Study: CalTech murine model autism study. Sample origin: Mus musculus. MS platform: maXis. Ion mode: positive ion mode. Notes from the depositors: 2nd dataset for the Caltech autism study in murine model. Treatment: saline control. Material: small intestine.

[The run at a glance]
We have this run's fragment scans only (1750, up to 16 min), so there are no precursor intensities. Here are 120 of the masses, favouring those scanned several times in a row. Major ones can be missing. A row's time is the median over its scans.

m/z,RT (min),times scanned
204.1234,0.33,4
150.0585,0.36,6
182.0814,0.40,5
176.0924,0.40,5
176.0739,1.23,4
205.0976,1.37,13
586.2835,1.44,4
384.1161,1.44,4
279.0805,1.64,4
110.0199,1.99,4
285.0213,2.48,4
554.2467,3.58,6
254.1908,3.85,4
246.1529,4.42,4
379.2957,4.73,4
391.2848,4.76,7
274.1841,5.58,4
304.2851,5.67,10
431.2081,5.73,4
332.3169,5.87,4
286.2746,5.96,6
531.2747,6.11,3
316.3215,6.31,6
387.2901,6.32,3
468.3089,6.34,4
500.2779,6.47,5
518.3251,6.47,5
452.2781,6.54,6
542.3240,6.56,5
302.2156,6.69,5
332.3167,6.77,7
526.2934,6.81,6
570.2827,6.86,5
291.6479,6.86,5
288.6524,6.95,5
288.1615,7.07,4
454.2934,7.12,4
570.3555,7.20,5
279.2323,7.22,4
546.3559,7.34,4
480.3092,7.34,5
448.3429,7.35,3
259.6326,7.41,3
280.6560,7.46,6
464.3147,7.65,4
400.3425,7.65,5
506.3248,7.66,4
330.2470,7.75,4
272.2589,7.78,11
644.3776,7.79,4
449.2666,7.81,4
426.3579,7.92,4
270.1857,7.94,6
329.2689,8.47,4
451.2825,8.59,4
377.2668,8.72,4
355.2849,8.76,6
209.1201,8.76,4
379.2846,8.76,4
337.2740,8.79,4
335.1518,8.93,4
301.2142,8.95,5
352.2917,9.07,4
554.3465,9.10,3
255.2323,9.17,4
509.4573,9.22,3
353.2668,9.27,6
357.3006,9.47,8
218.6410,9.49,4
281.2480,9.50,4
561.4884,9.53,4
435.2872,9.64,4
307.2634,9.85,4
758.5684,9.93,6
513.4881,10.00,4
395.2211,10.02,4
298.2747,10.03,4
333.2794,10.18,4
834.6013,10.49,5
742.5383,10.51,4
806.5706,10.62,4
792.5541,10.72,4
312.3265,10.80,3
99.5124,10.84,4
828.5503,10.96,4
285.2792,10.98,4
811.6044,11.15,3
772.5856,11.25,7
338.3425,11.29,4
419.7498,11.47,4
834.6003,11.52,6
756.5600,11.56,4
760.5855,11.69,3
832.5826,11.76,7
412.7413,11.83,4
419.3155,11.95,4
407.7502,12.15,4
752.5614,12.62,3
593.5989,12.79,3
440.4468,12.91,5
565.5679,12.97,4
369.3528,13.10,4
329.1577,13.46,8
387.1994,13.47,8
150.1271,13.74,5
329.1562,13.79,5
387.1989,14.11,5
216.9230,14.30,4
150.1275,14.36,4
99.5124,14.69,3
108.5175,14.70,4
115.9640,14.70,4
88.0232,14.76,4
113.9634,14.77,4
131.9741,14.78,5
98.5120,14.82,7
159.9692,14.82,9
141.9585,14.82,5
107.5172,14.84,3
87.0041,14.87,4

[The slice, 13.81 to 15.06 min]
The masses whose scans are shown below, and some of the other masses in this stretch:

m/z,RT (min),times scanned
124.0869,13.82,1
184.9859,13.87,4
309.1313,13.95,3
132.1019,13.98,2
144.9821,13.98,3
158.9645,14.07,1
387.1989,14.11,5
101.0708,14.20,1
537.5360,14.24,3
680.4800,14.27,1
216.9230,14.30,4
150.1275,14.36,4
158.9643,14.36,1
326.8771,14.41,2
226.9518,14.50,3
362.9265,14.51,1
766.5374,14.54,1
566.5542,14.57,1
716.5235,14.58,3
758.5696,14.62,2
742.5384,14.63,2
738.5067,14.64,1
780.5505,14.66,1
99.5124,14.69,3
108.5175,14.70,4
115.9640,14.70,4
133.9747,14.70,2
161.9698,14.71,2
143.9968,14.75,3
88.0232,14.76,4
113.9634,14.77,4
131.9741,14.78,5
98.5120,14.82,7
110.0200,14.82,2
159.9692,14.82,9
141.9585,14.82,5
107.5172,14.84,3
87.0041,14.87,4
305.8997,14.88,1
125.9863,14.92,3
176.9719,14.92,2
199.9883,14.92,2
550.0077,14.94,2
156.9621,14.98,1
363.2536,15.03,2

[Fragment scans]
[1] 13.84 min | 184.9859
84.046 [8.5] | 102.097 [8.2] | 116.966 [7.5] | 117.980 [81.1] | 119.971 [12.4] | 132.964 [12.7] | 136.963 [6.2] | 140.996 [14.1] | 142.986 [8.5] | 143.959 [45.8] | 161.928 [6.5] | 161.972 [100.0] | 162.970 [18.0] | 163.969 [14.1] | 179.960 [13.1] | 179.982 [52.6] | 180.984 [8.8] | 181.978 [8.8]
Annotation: Reads as inorganic or metal-containing ion. Confidence 0.80.

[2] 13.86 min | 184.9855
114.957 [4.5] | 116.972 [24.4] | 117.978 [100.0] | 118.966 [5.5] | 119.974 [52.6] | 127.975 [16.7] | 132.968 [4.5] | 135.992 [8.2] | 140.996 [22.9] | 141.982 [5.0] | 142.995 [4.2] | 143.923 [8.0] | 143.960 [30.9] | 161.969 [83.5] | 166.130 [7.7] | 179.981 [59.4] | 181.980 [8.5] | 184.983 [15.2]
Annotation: Reads as inorganic or metal-containing ion. Confidence 0.80.

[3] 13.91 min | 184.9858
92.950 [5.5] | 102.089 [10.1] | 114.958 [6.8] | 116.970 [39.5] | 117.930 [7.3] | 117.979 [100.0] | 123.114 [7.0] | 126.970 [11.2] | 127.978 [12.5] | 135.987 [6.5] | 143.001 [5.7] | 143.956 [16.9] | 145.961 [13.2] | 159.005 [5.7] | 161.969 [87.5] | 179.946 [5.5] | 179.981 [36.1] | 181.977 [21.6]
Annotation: Reads as inorganic or metal-containing ion. Confidence 0.80.

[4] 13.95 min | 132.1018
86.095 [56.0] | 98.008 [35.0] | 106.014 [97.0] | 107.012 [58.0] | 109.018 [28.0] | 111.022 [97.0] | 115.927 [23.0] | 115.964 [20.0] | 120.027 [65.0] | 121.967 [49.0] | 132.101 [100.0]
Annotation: Composition C6H14NO2+; not identified further. Much of the strong signal is not assigned to this ion.

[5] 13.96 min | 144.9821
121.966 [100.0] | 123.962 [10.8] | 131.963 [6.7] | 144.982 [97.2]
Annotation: Reads as inorganic or metal-containing ion. Confidence 0.80.

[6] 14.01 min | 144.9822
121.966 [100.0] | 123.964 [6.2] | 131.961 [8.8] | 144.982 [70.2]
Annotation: Reads as inorganic or metal-containing ion. Confidence 0.80.

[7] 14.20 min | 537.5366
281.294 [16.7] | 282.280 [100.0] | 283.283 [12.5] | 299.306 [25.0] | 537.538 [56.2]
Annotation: [M+H]+ of C34H68N2O2; a weak lead is N-[2-(hexadecanoylamino)ethyl]hexadecanamide, CCCCCCCCCCCCCCCC(=O)NCCNC(=O)CCCCCCCCCCCCCCC or something close to it. Confidence 0.51. Likely class: Fatty Acyls.
Candidates for C34H68N2O2 [M+H]+, with the chance of each: N-[2-(hexadecanoylamino)ethyl]hexadecanamide, CCCCCCCCCCCCCCCC(=O)NCCNC(=O)CCCCCCCCCCCCCCC, p=0.39; none of these, p=0.61
Assigned peaks: 281.294 C18H37N2+; 282.280 C18H36NO+; 299.306 C18H39N2O+; 537.538 precursor

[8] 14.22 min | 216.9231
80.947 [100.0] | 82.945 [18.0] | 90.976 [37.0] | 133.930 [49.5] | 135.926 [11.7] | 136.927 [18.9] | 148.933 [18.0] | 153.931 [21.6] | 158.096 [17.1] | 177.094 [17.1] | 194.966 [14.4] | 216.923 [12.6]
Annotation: Reads as inorganic or metal-containing ion. Confidence 0.80.

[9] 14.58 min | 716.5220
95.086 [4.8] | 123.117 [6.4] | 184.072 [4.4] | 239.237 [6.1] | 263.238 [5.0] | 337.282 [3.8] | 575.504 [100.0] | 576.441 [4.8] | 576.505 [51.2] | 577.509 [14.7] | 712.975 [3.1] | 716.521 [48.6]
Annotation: Level 3: PE 34:2 | C39H74NO8P | [M+H]+.
Assigned peaks: 95.086 C7H11+; 123.117 C9H15+; 239.237 C16H31O+; 575.504 C37H67O4+; 576.441 C31H63NO6P+; 716.521 precursor

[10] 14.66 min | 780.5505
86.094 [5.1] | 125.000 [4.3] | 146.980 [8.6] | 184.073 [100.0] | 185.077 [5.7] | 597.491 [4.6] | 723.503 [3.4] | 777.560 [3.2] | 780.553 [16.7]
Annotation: Composition C42H80NNaO8P+; not identified further. Confidence 0.98. Likely class: Glycerophospholipids. This ion alone may not settle the call.

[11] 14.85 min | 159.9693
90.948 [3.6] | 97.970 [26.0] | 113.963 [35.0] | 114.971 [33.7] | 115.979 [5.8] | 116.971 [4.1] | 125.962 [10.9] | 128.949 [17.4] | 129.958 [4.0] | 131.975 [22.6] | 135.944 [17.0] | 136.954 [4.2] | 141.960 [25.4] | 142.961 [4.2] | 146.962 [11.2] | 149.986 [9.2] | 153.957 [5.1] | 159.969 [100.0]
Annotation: Reads as inorganic or metal-containing ion. Confidence 0.80.

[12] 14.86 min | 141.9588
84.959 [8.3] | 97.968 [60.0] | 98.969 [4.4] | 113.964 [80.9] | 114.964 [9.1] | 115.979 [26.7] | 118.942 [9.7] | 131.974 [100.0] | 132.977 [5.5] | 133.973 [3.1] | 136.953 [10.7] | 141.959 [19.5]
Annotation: Reads as inorganic or metal-containing ion. Confidence 0.80.

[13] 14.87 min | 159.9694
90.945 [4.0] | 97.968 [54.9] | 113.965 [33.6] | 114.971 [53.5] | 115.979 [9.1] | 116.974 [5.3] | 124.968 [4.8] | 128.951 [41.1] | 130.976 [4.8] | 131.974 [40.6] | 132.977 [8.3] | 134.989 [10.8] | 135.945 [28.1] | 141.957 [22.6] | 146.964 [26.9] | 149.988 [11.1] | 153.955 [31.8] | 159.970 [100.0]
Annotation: Reads as inorganic or metal-containing ion. Confidence 0.80.

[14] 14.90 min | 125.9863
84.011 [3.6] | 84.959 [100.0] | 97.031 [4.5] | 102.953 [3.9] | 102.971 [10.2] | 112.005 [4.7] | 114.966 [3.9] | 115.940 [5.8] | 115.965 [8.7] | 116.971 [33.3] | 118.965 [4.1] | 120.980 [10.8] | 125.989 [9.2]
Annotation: Reads as inorganic or metal-containing ion. Confidence 0.80.

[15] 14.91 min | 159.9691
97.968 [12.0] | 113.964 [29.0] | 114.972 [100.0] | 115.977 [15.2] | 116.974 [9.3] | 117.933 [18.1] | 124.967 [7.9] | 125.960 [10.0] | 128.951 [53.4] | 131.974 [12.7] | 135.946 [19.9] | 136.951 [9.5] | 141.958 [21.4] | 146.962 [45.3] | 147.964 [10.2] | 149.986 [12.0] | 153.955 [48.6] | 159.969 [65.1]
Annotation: Reads as inorganic or metal-containing ion. Confidence 0.80.

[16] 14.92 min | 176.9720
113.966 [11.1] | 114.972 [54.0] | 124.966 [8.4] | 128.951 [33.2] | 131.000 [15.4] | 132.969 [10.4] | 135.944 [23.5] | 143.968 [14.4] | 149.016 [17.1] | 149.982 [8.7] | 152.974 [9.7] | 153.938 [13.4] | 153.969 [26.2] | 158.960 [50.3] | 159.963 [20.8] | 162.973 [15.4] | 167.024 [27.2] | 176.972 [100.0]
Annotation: Reads as inorganic or metal-containing ion. Confidence 0.65.

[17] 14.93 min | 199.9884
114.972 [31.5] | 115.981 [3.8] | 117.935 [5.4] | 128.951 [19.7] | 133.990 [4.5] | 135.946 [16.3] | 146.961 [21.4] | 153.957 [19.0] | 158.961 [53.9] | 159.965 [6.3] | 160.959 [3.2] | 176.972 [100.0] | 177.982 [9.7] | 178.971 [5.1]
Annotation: Reads as inorganic or metal-containing ion. Confidence 0.80.

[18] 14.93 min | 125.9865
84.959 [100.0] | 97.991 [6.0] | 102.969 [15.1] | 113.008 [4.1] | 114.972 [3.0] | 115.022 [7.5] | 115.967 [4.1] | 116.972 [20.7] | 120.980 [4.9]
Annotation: Reads as inorganic or metal-containing ion. Confidence 0.80.

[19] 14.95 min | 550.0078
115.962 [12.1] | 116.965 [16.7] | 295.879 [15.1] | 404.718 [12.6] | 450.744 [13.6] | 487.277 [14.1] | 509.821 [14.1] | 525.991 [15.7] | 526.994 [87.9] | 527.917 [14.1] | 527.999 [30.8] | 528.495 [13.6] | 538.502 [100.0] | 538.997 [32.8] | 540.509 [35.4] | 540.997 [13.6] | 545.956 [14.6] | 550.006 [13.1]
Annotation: Reads as inorganic or metal-containing ion. A better scan would help confirm this. Confidence 0.71.

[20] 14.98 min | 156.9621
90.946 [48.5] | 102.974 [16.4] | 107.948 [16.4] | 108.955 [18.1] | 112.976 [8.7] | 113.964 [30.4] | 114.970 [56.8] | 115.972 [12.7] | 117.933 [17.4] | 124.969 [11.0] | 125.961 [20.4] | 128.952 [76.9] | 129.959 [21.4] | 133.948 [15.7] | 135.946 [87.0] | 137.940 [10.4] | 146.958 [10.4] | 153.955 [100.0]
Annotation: Reads as inorganic or metal-containing ion. Confidence 0.65.

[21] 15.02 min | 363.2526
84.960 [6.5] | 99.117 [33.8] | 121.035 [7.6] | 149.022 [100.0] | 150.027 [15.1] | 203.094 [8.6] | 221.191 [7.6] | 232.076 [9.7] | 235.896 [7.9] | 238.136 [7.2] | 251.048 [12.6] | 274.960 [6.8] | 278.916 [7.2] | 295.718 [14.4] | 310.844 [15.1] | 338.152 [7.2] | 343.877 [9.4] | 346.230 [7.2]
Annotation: Tentative composition C22H35O4+.

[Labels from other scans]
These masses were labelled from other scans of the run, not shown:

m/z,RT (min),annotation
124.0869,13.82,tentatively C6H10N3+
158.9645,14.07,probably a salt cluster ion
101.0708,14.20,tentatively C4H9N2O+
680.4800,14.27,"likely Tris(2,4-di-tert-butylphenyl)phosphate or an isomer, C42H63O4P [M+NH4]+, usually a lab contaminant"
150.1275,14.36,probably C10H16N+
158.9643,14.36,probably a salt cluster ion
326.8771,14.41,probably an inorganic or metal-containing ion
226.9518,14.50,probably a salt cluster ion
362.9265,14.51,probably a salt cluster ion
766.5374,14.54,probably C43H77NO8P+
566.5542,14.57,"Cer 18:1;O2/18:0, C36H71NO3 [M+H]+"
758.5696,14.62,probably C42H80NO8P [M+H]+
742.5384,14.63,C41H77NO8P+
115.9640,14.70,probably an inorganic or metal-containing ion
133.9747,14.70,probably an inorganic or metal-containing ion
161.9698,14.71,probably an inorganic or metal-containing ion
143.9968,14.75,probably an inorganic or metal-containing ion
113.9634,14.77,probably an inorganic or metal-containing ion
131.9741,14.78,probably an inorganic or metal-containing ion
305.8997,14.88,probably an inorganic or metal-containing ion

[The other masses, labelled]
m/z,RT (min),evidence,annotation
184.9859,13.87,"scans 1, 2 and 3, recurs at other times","probably an inorganic or metal-containing ion (perhaps background, or a peak's tail)"
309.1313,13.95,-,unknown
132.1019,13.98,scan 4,probably C6H14NO2+ (the spectrum may be mixed)
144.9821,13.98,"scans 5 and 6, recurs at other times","probably an inorganic or metal-containing ion (perhaps background, or a peak's tail)"
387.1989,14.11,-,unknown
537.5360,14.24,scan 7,"tentatively N-[2-(hexadecanoylamino)ethyl]hexadecanamide or an isomer, C34H68N2O2 [M+H]+, usually a lab contaminant"
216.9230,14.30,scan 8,probably an inorganic or metal-containing ion
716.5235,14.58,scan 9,"PE 34:2, C39H74NO8P [M+H]+"
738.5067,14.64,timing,probably [M+Na]+ of the molecule that gives 716.5235 (PE 34:2)
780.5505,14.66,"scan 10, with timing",probably [M+Na]+ of the molecule that gives 758.5696 (C42H80NO8P)
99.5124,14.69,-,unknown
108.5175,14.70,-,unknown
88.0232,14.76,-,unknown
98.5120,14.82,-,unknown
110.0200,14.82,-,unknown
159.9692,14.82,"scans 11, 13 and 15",probably an inorganic or metal-containing ion
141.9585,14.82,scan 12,probably an inorganic or metal-containing ion
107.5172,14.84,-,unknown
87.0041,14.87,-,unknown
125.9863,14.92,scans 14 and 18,probably an inorganic or metal-containing ion
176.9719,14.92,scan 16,probably an inorganic or metal-containing ion
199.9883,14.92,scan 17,probably an inorganic or metal-containing ion
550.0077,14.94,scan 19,probably an inorganic or metal-containing ion
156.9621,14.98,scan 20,probably an inorganic or metal-containing ion
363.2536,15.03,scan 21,tentatively C22H35O4+

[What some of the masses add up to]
- At 14.58 min, 2 masses probably come from one molecule, PE 34:2 (C39H74NO8P): 716.5235 [M+H]+ and 738.5067 [M+Na]+.
- At 14.62 min, 2 masses probably come from one molecule, C42H80NO8P: 758.5696 [M+H]+ and 780.5505 [M+Na]+.